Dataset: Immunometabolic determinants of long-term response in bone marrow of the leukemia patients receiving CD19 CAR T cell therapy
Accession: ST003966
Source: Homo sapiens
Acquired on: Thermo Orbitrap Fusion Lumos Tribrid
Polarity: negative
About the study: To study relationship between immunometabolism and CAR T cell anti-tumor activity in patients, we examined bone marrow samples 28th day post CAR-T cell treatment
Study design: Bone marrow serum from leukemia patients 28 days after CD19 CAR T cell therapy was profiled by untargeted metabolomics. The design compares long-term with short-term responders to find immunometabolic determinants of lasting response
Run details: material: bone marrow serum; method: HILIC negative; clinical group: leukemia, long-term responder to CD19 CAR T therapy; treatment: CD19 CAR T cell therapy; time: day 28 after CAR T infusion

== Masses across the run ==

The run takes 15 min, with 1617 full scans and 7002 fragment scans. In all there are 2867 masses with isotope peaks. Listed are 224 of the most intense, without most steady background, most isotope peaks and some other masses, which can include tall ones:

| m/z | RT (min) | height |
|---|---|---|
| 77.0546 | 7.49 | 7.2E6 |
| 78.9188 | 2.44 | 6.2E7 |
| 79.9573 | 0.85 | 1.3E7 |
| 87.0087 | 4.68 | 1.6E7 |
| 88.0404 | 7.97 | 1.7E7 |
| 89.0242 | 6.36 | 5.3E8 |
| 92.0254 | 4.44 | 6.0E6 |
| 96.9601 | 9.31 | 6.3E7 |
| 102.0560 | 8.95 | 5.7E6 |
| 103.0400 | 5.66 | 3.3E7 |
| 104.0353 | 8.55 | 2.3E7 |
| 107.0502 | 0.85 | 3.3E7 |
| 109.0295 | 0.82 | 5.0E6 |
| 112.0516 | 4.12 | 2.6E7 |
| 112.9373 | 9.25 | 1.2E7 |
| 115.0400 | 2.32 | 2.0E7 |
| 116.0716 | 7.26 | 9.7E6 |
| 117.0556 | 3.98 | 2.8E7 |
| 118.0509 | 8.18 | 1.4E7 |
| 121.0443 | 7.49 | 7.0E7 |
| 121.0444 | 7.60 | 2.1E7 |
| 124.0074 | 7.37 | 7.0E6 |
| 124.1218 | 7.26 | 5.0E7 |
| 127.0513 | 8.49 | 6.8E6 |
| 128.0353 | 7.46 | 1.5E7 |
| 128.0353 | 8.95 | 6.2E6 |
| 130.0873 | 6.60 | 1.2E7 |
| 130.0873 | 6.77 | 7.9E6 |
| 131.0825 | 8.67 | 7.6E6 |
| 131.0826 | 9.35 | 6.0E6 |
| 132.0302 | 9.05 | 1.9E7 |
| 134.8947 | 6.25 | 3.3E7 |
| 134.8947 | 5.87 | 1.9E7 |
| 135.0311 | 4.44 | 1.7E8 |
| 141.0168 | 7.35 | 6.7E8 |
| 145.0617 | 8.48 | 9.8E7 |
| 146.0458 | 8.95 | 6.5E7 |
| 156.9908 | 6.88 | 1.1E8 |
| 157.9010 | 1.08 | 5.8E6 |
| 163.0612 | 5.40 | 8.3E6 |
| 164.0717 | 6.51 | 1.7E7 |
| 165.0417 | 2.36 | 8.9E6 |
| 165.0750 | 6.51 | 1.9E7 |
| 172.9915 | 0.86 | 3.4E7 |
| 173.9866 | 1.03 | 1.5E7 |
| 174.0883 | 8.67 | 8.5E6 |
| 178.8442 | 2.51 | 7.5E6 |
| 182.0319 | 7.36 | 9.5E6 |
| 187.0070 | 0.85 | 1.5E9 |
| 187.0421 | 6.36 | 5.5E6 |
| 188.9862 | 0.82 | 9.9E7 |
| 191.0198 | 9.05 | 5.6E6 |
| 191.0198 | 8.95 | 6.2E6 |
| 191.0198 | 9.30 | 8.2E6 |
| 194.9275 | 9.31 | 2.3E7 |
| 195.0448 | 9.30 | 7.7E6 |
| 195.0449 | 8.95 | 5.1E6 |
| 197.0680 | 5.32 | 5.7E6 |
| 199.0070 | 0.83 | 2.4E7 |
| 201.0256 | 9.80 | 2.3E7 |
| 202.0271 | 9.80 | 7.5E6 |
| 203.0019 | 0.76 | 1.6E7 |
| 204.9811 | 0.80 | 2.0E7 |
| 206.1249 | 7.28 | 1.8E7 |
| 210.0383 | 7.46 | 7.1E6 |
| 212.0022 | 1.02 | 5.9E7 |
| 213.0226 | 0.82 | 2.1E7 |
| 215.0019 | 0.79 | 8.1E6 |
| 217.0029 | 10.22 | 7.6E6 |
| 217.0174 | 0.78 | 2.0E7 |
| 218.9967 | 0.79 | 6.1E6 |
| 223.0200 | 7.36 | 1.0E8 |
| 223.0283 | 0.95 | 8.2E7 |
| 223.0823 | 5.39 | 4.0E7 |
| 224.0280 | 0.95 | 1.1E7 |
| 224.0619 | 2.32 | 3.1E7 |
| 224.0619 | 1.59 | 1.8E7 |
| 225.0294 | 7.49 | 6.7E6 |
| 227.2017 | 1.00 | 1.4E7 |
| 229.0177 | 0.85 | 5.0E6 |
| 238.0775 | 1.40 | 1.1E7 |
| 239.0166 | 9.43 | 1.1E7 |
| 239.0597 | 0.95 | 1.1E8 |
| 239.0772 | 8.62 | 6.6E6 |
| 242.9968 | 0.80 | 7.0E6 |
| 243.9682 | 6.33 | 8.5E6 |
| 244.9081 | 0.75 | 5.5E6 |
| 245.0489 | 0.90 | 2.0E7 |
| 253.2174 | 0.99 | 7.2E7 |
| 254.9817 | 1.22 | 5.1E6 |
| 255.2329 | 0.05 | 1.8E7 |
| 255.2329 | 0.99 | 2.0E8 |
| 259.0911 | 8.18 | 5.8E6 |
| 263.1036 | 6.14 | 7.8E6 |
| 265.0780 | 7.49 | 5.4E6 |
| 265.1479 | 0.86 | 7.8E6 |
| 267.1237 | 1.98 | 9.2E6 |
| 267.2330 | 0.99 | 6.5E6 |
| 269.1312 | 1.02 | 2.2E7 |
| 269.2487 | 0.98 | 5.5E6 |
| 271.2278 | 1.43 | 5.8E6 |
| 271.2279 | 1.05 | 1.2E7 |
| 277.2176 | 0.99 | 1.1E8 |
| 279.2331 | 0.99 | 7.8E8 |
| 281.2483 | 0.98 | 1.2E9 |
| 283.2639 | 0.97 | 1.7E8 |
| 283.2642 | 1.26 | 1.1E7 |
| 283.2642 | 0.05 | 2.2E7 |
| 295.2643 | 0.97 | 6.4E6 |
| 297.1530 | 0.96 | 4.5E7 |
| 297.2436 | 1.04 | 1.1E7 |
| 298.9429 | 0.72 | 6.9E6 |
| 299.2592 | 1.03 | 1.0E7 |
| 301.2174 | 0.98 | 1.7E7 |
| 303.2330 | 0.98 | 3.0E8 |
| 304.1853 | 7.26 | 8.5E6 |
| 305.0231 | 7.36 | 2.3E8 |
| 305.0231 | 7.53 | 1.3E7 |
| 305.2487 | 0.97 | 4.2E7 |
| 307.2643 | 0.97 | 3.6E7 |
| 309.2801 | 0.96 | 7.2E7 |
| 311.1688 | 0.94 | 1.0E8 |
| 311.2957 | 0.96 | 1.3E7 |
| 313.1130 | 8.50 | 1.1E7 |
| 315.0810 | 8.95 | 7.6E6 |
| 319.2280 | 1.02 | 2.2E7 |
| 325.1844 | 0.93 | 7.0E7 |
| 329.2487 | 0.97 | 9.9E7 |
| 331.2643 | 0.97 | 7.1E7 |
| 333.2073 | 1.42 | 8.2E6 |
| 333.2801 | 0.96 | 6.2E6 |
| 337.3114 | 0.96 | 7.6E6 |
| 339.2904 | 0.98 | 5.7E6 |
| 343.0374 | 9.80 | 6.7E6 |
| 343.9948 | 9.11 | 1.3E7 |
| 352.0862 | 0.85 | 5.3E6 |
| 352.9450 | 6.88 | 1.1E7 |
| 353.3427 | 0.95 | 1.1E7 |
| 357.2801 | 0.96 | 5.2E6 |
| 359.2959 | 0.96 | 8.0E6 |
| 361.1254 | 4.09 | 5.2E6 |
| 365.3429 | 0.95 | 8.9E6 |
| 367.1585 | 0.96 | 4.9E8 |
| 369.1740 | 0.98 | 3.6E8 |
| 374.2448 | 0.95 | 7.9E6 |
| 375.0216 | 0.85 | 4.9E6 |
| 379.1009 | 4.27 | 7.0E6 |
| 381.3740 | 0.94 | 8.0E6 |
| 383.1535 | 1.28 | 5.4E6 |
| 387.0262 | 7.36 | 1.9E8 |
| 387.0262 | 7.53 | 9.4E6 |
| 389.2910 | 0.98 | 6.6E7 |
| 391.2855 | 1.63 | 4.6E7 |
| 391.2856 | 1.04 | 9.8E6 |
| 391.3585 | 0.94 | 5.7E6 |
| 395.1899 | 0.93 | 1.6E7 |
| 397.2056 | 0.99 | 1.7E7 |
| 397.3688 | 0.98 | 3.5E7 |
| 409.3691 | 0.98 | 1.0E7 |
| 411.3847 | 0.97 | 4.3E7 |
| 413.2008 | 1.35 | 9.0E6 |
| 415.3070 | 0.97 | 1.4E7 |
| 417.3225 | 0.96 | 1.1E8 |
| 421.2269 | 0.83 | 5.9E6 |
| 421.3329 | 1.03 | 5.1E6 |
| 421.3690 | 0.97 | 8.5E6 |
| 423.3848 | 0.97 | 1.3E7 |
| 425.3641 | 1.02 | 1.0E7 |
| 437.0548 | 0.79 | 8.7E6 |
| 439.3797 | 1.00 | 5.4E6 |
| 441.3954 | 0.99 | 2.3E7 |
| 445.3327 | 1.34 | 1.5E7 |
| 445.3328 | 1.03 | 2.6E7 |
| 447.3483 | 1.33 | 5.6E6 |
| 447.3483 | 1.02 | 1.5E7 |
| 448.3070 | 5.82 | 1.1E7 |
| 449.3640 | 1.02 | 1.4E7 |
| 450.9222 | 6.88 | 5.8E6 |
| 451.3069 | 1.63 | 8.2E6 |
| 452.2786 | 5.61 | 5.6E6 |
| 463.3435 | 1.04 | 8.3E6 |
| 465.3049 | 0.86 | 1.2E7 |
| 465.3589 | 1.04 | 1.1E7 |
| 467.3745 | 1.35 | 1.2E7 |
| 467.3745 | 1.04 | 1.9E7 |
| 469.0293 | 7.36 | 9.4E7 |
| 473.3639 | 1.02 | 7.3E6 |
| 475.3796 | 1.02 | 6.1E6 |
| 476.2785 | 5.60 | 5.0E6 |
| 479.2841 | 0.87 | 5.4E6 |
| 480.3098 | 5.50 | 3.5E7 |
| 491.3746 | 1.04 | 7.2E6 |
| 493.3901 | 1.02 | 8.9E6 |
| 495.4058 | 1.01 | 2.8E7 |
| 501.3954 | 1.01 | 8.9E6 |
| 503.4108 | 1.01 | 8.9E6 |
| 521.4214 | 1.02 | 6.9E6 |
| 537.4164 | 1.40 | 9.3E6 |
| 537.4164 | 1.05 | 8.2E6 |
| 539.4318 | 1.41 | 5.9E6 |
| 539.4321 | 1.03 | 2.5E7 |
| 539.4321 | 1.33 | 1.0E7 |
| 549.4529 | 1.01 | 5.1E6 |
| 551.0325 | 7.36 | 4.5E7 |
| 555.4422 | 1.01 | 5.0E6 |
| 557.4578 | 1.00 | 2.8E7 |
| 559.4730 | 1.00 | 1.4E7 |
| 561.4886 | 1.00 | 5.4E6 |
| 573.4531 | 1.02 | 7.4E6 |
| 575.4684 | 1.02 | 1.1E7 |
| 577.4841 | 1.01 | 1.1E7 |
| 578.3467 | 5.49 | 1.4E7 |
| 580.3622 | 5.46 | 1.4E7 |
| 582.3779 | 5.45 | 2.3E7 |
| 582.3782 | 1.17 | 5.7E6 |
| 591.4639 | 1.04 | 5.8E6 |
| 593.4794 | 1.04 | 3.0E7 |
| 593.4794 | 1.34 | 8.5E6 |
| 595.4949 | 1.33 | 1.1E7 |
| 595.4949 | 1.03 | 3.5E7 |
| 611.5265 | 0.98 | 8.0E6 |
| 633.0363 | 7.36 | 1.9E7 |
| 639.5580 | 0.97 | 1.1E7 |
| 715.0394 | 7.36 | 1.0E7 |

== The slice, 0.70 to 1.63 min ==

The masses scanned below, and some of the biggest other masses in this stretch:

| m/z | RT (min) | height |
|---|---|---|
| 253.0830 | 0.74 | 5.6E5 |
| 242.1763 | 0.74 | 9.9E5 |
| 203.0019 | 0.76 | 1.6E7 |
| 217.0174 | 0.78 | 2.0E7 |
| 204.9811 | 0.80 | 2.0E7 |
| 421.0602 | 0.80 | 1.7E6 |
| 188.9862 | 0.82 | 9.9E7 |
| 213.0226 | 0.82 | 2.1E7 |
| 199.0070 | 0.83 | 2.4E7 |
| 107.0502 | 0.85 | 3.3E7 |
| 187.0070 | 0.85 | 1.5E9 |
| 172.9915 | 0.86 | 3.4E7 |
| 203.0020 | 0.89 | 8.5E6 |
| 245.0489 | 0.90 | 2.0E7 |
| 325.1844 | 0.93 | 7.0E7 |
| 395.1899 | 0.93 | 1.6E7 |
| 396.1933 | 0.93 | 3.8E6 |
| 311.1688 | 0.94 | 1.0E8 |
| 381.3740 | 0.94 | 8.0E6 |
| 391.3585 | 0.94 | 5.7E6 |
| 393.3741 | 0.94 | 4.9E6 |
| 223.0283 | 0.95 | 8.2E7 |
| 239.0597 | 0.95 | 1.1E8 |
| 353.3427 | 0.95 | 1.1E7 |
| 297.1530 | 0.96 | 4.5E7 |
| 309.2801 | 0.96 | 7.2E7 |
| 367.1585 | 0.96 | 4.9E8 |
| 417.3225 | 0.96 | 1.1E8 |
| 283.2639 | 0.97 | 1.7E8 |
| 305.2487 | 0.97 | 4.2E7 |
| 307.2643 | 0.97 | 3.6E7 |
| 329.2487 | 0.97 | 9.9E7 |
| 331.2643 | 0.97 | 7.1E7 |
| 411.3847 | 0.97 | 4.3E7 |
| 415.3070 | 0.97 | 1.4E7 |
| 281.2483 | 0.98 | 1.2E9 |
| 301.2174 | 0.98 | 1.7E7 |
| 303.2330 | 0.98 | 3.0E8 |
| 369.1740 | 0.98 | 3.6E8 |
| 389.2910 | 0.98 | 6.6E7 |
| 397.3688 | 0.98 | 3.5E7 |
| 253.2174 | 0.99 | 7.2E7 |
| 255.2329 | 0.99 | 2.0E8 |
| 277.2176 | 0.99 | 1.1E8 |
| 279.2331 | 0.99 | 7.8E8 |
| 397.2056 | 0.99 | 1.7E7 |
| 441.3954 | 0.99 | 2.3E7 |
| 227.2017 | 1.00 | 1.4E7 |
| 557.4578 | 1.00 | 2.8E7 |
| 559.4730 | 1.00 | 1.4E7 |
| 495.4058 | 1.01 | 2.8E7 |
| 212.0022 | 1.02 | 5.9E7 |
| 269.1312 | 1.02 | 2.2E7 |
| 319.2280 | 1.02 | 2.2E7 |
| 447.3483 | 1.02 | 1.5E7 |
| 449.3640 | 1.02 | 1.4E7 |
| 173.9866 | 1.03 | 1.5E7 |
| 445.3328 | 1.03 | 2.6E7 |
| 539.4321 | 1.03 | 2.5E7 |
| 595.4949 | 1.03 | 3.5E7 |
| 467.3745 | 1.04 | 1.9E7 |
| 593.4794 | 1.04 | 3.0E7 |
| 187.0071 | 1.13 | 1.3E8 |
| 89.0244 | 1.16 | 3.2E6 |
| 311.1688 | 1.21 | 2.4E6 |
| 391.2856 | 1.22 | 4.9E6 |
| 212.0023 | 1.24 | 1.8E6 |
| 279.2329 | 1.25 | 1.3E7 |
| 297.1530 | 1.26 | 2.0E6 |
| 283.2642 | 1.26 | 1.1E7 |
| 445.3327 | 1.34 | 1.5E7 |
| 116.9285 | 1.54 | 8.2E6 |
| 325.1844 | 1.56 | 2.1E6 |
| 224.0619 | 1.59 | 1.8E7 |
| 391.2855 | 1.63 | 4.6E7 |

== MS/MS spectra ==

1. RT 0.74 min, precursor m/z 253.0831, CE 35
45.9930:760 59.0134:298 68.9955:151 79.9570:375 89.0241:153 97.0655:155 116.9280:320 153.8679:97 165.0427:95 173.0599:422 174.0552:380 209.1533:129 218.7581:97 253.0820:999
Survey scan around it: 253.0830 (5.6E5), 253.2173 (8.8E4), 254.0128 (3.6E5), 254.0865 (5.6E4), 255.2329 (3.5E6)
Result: Ion formula C11H13N2O5-; adduct and structure open. A better scan would help confirm this.

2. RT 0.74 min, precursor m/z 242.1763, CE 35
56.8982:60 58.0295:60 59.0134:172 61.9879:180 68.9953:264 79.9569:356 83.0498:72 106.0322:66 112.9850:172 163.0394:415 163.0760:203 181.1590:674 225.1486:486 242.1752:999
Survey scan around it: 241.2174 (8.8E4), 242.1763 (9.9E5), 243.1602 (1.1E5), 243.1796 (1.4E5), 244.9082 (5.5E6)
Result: Best ion formula, uncertain: C13H24NO3-. Estimated probability 0.64.
Assigned peaks:
  m/z 58.0295 C2H4NO-
  m/z 59.0134 C2H3O2-
  m/z 83.0498 C5H7O-
  m/z 181.1590 C12H21O- (CH3NO2 lost)
  m/z 225.1486 C13H21O3- (NH3 lost)
  m/z 242.1752 precursor

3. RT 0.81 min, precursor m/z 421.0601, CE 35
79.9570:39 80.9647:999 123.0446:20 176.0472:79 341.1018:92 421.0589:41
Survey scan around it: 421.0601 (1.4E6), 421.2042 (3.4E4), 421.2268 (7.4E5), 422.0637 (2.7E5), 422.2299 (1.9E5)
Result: Ion C19H17O9S-, likely [M-H]- of C19H18O9S; structure open. A better scan would help confirm this. Estimated probability 0.92.
Assigned peaks:
  m/z 80.9647 HO3S-
  m/z 341.1018 C19H17O6- (SO3 lost)
  m/z 421.0589 precursor

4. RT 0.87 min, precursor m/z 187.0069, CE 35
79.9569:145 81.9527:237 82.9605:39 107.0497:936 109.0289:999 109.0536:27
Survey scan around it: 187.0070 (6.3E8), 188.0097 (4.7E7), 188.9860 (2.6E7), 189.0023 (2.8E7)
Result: Ion formula C7H7O4S-; adduct and structure open. Estimated probability 1.00.
Assigned peaks:
  m/z 107.0497 C7H7O- (SO3 lost)
  m/z 109.0289 C6H5O2- (CH2O2S lost)

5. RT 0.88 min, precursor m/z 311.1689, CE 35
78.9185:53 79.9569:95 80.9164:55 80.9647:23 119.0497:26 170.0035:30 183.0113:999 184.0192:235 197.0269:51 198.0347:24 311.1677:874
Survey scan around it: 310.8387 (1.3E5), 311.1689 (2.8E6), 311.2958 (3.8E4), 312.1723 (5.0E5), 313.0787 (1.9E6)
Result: Ion C17H27O3S-, likely [M-H]- of C17H28O3S; structure open. Estimated probability 0.99. Likely class: Benzene and substituted derivatives.
Assigned peaks:
  m/z 183.0113 C8H7O3S-
  m/z 184.0192 C8H8O3S-•
  m/z 197.0269 C9H9O3S-
  m/z 311.1677 precursor
Candidates for C17H28O3S [M-H]-, with the chance of each:
  4-undecan-3-ylbenzenesulfonic acid, CCCCCCCCC(CC)c1ccc(S(=O)(=O)O)cc1, p=13%
  4-undecan-6-ylbenzenesulfonic acid, CCCCCC(CCCCC)c1ccc(S(=O)(=O)O)cc1, p=11%
  C11-LAS, CCCCCCC(CCCC)c1ccc(S(=O)(=O)O)cc1, p=7%
  4-undecan-2-ylbenzenesulfonic acid, CCCCCCCCCC(C)c1ccc(S(=O)(=O)O)cc1, p=7%
  not listed, p=62%

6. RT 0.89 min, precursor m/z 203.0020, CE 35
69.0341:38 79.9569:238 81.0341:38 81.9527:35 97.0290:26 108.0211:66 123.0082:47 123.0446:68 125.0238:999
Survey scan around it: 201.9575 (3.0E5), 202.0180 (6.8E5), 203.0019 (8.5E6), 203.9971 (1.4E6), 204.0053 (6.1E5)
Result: Ion C7H7O5S-, likely [M-H]- of C7H8O5S; structure open. Estimated probability 0.98. Likely class: Organic sulfuric acids and derivatives.
Assigned peaks:
  m/z 123.0446 C7H7O2- (SO3 lost)
  m/z 125.0238 C6H5O3- (CH2O2S lost)

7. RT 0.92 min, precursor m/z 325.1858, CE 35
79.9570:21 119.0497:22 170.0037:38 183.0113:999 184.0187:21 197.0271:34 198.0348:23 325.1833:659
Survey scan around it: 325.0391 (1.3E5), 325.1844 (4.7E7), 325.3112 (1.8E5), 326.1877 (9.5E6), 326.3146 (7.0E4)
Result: [M-H]- of C18H30O3S; a weak lead is 4-dodecan-6-ylbenzenesulfonic acid, CCCCCCC(CCCCC)c1ccc(S(=O)(=O)O)cc1 or something close to it. Estimated probability 0.52. Likely class: Benzene and substituted derivatives.
Assigned peaks:
  m/z 183.0113 C8H7O3S-
  m/z 325.1833 precursor

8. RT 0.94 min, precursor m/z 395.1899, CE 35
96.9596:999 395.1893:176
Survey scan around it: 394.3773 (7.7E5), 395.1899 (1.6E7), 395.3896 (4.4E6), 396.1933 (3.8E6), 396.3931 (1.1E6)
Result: Tentatively pregnenolone sulfate, CC(=O)C1CCC2C3CC=C4CC(OS(=O)(=O)O)CCC4(C)C3CCC12C (C21H32O5S, [M-H]-). Estimated probability 0.61. Likely class: Steroids and steroid derivatives. A better scan would help confirm this.
Assigned peaks:
  m/z 96.9596 HO4S-
  m/z 395.1893 precursor
Candidates for C21H32O5S [M-H]-, with the chance of each:
  pregnenolone sulfate, CC(=O)C1CCC2C3CC=C4CC(OS(=O)(=O)O)CCC4(C)C3CCC12C, p=61%
  not listed, p=39%

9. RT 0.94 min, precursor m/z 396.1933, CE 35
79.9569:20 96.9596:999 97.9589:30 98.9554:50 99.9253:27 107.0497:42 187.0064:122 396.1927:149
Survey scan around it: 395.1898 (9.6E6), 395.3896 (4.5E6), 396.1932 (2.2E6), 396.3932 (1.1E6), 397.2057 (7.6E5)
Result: Tentatively pregnenolone sulfate, CC(=O)C1CCC2C3CC=C4CC(OS(=O)(=O)O)CCC4(C)C3CCC12C (C21H32O5S, [M-H]-). Estimated probability 0.61. Likely class: Steroids and steroid derivatives. The selected precursor is its M+1 isotope peak.

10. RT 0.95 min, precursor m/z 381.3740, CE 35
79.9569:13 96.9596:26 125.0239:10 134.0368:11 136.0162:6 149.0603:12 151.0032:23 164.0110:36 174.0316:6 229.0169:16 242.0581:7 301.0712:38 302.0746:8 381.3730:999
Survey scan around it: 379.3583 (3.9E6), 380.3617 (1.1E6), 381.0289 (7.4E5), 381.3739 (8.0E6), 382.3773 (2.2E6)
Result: Ion formula C25H49O2-; adduct and structure open. Another ion of the same compound would help confirm this.

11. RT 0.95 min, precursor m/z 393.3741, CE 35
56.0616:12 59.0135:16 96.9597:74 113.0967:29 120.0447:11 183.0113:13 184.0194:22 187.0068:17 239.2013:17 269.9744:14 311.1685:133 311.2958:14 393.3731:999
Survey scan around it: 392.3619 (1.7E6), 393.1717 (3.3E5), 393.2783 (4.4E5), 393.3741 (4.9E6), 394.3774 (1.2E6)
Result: Ion formula C26H49O2-; adduct and structure open. Another ion of the same compound would help confirm this.

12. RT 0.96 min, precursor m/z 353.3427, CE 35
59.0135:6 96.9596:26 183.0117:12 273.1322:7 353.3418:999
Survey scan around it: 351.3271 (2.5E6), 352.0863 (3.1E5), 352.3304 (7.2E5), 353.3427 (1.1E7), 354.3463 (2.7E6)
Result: Best ion formula, uncertain: C23H45O2-.

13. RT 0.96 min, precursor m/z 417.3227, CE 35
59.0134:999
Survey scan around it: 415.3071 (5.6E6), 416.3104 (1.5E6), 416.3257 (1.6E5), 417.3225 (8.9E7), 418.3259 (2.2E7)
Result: Ion formula C23H45O6-; adduct and structure open. A better scan would help confirm this. Estimated probability 0.92.
Assigned peaks:
  m/z 59.0134 C2H3O2-

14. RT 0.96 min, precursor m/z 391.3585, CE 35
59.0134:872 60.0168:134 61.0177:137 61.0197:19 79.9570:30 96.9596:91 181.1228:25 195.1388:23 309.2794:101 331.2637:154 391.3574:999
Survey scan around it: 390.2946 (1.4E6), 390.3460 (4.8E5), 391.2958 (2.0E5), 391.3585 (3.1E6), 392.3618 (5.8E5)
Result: Best ion formula, uncertain: C26H47O2-. Estimated probability 0.51.
Assigned peaks:
  m/z 59.0134 C2H3O2-
  m/z 391.3574 precursor

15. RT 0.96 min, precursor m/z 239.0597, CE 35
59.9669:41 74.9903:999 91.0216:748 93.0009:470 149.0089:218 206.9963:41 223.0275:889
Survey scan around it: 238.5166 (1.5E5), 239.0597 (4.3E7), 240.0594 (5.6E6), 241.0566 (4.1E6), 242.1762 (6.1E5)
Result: Formula only (level 4): C8H16O6S, [M-H]-.
Assigned peaks:
  m/z 74.9903 C2H3OS-
  m/z 91.0216 C3H7OS-
  m/z 93.0009 C2H5O2S-
  m/z 149.0089 C4H5O6- (C4H10S lost)
  m/z 223.0275 C7H11O6S- (CH4 lost)

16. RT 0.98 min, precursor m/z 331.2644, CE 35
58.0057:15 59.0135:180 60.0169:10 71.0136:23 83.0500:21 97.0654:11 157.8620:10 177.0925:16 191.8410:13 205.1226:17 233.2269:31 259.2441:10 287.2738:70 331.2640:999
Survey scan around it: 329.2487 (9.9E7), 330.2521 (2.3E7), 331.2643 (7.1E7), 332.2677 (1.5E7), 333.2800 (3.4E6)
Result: Ion formula C22H35O2-; adduct and structure open. Estimated probability 1.00. Likely class: Fatty Acyls.
Assigned peaks:
  m/z 59.0135 C2H3O2-
  m/z 71.0136 C3H3O2-
  m/z 83.0500 C5H7O-
  m/z 97.0654 C6H9O-
  m/z 205.1226 C13H17O2-
  m/z 233.2269 C17H29- (C5H6O2 lost)
  m/z 287.2738 C21H35- (CO2 lost)
  m/z 331.2640 precursor

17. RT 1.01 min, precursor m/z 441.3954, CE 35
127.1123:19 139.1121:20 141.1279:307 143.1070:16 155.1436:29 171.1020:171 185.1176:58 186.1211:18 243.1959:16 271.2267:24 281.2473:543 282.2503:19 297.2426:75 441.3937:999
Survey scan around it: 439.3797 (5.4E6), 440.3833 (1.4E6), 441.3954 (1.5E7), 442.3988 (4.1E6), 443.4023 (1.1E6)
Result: Ion C27H53O4-, likely [M-H]- of C27H54O4; structure open. Estimated probability 0.86. Likely class: Fatty Acyls.
Assigned peaks:
  m/z 141.1279 C9H17O-
  m/z 155.1436 C10H19O-
  m/z 171.1020 C9H15O3-
  m/z 185.1176 C10H17O3-
  m/z 271.2267 C16H31O3-
  m/z 281.2473 C18H33O2-
  m/z 297.2426 C18H33O3-
  m/z 441.3937 precursor

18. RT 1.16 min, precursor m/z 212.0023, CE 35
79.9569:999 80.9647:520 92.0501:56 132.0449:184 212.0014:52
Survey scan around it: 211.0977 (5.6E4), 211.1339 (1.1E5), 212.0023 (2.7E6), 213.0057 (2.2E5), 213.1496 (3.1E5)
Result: Ion C8H6NO4S-, likely [M-H]- of C8H7NO4S; structure open. Estimated probability 0.98. Likely class: Organic sulfuric acids and derivatives.
Assigned peaks:
  m/z 80.9647 HO3S-
  m/z 92.0501 C6H6N-
  m/z 132.0449 C8H6NO- (SO3 lost)
  m/z 212.0014 precursor

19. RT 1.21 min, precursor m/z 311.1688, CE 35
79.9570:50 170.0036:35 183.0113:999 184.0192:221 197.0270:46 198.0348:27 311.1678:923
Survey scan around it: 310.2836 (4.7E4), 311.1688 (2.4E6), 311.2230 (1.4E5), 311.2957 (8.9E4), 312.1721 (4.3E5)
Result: Ion C17H27O3S-, likely [M-H]- of C17H28O3S; structure open. Estimated probability 0.99. Likely class: Benzene and substituted derivatives.
Assigned peaks:
  m/z 183.0113 C8H7O3S-
  m/z 184.0192 C8H8O3S-•
  m/z 197.0270 C9H9O3S-
  m/z 311.1678 precursor
Candidates for C17H28O3S [M-H]-, with the chance of each:
  4-undecan-3-ylbenzenesulfonic acid, CCCCCCCCC(CC)c1ccc(S(=O)(=O)O)cc1, p=13%
  4-undecan-6-ylbenzenesulfonic acid, CCCCCC(CCCCC)c1ccc(S(=O)(=O)O)cc1, p=11%
  C11-LAS, CCCCCCC(CCCC)c1ccc(S(=O)(=O)O)cc1, p=7%
  4-undecan-2-ylbenzenesulfonic acid, CCCCCCCCCC(C)c1ccc(S(=O)(=O)O)cc1, p=7%
  not listed, p=62%

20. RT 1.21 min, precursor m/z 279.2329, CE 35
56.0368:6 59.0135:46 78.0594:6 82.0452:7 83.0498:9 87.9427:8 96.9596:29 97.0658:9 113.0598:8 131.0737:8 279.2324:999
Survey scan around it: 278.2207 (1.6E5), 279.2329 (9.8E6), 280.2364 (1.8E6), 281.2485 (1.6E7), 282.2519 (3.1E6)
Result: Ion formula C18H31O2-; adduct and structure open. Estimated probability 0.99.
Assigned peaks:
  m/z 59.0135 C2H3O2-
  m/z 83.0498 C5H7O-
  m/z 97.0658 C6H9O-
  m/z 113.0598 C6H9O2-
  m/z 279.2324 precursor

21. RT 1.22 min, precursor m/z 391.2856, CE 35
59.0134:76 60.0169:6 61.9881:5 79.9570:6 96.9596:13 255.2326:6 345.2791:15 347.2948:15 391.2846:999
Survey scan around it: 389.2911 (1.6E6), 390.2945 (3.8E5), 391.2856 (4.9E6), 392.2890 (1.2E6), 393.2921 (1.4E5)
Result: Ion formula C24H39O4-; adduct and structure open. Estimated probability 1.00.
Assigned peaks:
  m/z 59.0134 C2H3O2-
  m/z 255.2326 C16H31O2-
  m/z 345.2791 C23H37O2- (CH2O2 lost)
  m/z 347.2948 C23H39O2- (CO2 lost)
  m/z 391.2846 precursor

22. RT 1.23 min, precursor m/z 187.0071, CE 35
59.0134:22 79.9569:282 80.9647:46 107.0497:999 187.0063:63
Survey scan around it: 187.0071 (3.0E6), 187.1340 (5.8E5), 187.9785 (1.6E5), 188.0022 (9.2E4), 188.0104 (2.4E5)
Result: Ion C7H7O4S-, likely [M-H]- of C7H8O4S; structure open. Estimated probability 1.00. Likely class: Organic sulfuric acids and derivatives.
Assigned peaks:
  m/z 80.9647 HO3S-
  m/z 107.0497 C7H7O- (SO3 lost)
  m/z 187.0063 precursor
Candidates for C7H8O4S [M-H]-, with the chance of each:
  p-Cresol sulfate, Cc1ccc(OS(=O)(=O)O)cc1, p=47%
  o-cresol sulfate, Cc1ccccc1OS(=O)(=O)O, p=5%
  not listed, p=48%

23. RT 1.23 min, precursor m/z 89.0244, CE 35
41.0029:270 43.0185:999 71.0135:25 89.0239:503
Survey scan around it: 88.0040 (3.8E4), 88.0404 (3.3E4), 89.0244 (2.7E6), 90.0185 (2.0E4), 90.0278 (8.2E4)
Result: Ion formula C3H5O3-; adduct and structure open. Estimated probability 1.00.
Assigned peaks:
  m/z 41.0029 C2HO- (CH4O2 lost)
  m/z 43.0185 C2H3O- (CH2O2 lost)
  m/z 89.0239 precursor

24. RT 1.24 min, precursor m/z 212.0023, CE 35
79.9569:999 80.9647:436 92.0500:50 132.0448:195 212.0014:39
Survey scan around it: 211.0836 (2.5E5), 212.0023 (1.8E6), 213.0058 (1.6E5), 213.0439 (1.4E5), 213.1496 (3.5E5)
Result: Ion C8H6NO4S-, likely [M-H]- of C8H7NO4S; structure open. Estimated probability 0.98. Likely class: Organic sulfuric acids and derivatives.
Assigned peaks:
  m/z 80.9647 HO3S-
  m/z 92.0500 C6H6N-
  m/z 132.0448 C8H6NO- (SO3 lost)
  m/z 212.0014 precursor

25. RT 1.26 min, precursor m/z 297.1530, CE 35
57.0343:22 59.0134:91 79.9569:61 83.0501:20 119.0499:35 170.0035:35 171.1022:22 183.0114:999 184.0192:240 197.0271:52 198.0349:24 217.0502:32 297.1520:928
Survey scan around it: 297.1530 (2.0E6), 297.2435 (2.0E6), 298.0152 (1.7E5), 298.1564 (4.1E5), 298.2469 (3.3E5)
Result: Ion C16H25O3S-, likely [M-H]- of C16H26O3S; structure open. Estimated probability 0.97. Likely class: Benzene and substituted derivatives.
Assigned peaks:
  m/z 59.0134 C2H3O2-
  m/z 183.0114 C8H7O3S-
  m/z 184.0192 C8H8O3S-•
  m/z 197.0271 C9H9O3S-
  m/z 297.1520 precursor
Candidates for C16H26O3S [M-H]-, with the chance of each:
  4-decan-3-ylbenzenesulfonic acid, CCCCCCCC(CC)c1ccc(S(=O)(=O)O)cc1, p=12%
  4-decan-2-ylbenzenesulfonic acid, CCCCCCCCC(C)c1ccc(S(=O)(=O)O)cc1, p=7%
  4-decylbenzenesulfonic acid, CCCCCCCCCCc1ccc(S(=O)(=O)O)cc1, p=5%
  4-decan-5-ylbenzenesulfonic acid, CCCCCC(CCCC)c1ccc(S(=O)(=O)O)cc1, p=4%
  C10-LAS, CCCCCCC(CCC)c1ccc(S(=O)(=O)O)cc1, p=4%
  not listed, p=68%

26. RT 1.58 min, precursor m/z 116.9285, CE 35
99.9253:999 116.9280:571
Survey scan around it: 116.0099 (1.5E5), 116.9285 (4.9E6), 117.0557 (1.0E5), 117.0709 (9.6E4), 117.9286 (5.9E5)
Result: Reads as inorganic or metal-containing ion. A better scan would help confirm this. Estimated probability 0.78.

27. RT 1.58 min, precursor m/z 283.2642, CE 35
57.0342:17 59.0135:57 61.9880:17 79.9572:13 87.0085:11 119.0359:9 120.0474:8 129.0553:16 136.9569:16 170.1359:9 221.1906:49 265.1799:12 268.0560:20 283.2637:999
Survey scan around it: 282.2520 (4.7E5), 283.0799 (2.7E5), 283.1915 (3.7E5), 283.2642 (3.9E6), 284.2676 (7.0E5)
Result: Ion formula C18H35O2-; adduct and structure open. A better scan would help confirm this.

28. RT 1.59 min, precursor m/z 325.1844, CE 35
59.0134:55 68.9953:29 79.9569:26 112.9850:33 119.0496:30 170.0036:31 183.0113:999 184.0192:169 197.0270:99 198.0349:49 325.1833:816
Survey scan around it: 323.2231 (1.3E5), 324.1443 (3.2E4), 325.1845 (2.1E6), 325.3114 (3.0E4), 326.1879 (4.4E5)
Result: [M-H]- of C18H30O3S; a weak lead is 4-dodecan-6-ylbenzenesulfonic acid, CCCCCCC(CCCCC)c1ccc(S(=O)(=O)O)cc1 or something close to it. Estimated probability 0.52. Likely class: Benzene and substituted derivatives.
Assigned peaks:
  m/z 59.0134 C2H3O2-
  m/z 183.0113 C8H7O3S-
  m/z 184.0192 C8H8O3S-•
  m/z 197.0270 C9H9O3S-
  m/z 325.1833 precursor

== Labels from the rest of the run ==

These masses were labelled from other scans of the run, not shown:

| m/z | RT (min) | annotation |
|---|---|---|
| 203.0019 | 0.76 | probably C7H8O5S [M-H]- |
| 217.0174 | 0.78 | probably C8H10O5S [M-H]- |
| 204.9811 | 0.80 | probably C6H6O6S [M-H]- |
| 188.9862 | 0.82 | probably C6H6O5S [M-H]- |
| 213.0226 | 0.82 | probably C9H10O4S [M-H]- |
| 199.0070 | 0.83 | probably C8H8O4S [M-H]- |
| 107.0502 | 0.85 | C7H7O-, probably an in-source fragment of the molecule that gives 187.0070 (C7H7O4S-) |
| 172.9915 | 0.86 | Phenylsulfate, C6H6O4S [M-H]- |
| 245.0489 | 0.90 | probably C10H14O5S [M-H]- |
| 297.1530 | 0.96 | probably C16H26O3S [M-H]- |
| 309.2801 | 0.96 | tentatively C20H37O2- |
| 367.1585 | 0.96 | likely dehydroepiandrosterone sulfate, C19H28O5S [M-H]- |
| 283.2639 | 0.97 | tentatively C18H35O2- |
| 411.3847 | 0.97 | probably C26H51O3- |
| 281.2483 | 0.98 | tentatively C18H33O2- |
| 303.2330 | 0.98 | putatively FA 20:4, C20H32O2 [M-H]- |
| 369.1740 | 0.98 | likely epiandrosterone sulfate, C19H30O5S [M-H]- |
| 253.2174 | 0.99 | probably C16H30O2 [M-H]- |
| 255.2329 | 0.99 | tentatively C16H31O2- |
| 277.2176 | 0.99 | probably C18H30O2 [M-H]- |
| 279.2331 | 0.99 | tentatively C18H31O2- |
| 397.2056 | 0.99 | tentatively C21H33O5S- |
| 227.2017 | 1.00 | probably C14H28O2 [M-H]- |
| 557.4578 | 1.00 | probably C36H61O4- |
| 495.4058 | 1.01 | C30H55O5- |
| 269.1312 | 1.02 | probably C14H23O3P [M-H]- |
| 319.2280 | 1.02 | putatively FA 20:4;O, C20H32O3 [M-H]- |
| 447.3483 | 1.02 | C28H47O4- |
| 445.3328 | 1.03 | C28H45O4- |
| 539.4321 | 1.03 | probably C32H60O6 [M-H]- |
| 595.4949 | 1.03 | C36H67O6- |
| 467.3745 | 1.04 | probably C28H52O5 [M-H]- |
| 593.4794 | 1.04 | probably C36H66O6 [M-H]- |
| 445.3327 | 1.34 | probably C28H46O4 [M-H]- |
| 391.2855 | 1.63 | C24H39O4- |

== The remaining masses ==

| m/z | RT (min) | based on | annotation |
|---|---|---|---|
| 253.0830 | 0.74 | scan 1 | probably C11H13N2O5- |
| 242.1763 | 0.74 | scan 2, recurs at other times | tentatively C13H24NO3- (perhaps background, or a peak's tail) |
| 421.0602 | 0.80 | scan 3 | probably C19H18O9S [M-H]- |
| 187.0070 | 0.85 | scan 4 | C7H7O4S- |
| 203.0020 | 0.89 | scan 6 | probably C7H8O5S [M-H]- |
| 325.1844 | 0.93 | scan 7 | tentatively 4-dodecan-6-ylbenzenesulfonic acid or an isomer, C18H30O3S [M-H]-, usually a lab contaminant |
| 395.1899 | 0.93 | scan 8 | tentatively pregnenolone sulfate, C21H32O5S [M-H]- |
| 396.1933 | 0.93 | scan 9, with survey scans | probably an isotope peak of 395.1899 |
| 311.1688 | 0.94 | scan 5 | probably C17H28O3S [M-H]- |
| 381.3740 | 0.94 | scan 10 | probably C25H49O2- |
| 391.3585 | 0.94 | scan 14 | tentatively C26H47O2- |
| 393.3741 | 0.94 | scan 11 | probably C26H49O2- |
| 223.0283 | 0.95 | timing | probably an in-source fragment of the molecule that gives 239.0597 (C8H16O6S) |
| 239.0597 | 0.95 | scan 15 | probably C8H16O6S [M-H]- |
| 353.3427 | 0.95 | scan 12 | tentatively C23H45O2- |
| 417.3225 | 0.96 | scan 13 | probably C23H45O6- |
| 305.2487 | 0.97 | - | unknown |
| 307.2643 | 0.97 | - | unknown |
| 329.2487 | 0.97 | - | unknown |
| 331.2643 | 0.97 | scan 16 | C22H35O2- |
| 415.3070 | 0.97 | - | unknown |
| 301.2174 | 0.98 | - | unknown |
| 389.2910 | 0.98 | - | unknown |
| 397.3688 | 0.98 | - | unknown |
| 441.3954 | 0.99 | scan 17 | probably C27H54O4 [M-H]- |
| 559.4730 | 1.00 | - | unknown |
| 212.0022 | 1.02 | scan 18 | probably C8H7NO4S [M-H]- |
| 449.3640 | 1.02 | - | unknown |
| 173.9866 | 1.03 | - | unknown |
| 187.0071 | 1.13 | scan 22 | probably C7H8O4S [M-H]- |
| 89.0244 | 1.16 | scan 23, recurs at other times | C3H5O3- (perhaps background, or a peak's tail) |
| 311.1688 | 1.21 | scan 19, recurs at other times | probably C17H28O3S [M-H]- (perhaps background, or a peak's tail) |
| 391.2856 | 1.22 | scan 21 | C24H39O4- |
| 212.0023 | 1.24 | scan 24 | probably C8H7NO4S [M-H]- |
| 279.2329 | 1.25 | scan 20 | C18H31O2- |
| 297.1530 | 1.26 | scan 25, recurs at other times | probably C16H26O3S [M-H]- (perhaps background, or a peak's tail) |
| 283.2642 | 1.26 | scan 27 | probably C18H35O2- |
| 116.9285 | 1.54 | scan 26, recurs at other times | probably an inorganic or metal-containing ion (perhaps background, or a peak's tail) |
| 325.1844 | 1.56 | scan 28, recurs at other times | tentatively 4-dodecan-6-ylbenzenesulfonic acid or an isomer, C18H30O3S [M-H]-, usually a lab contaminant (perhaps background, or a peak's tail) |
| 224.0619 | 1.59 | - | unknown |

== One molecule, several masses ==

- At 0.95 min, 2 masses probably come from one molecule, C8H16O6S: 239.0597 [M-H]- and 223.0283 fragment.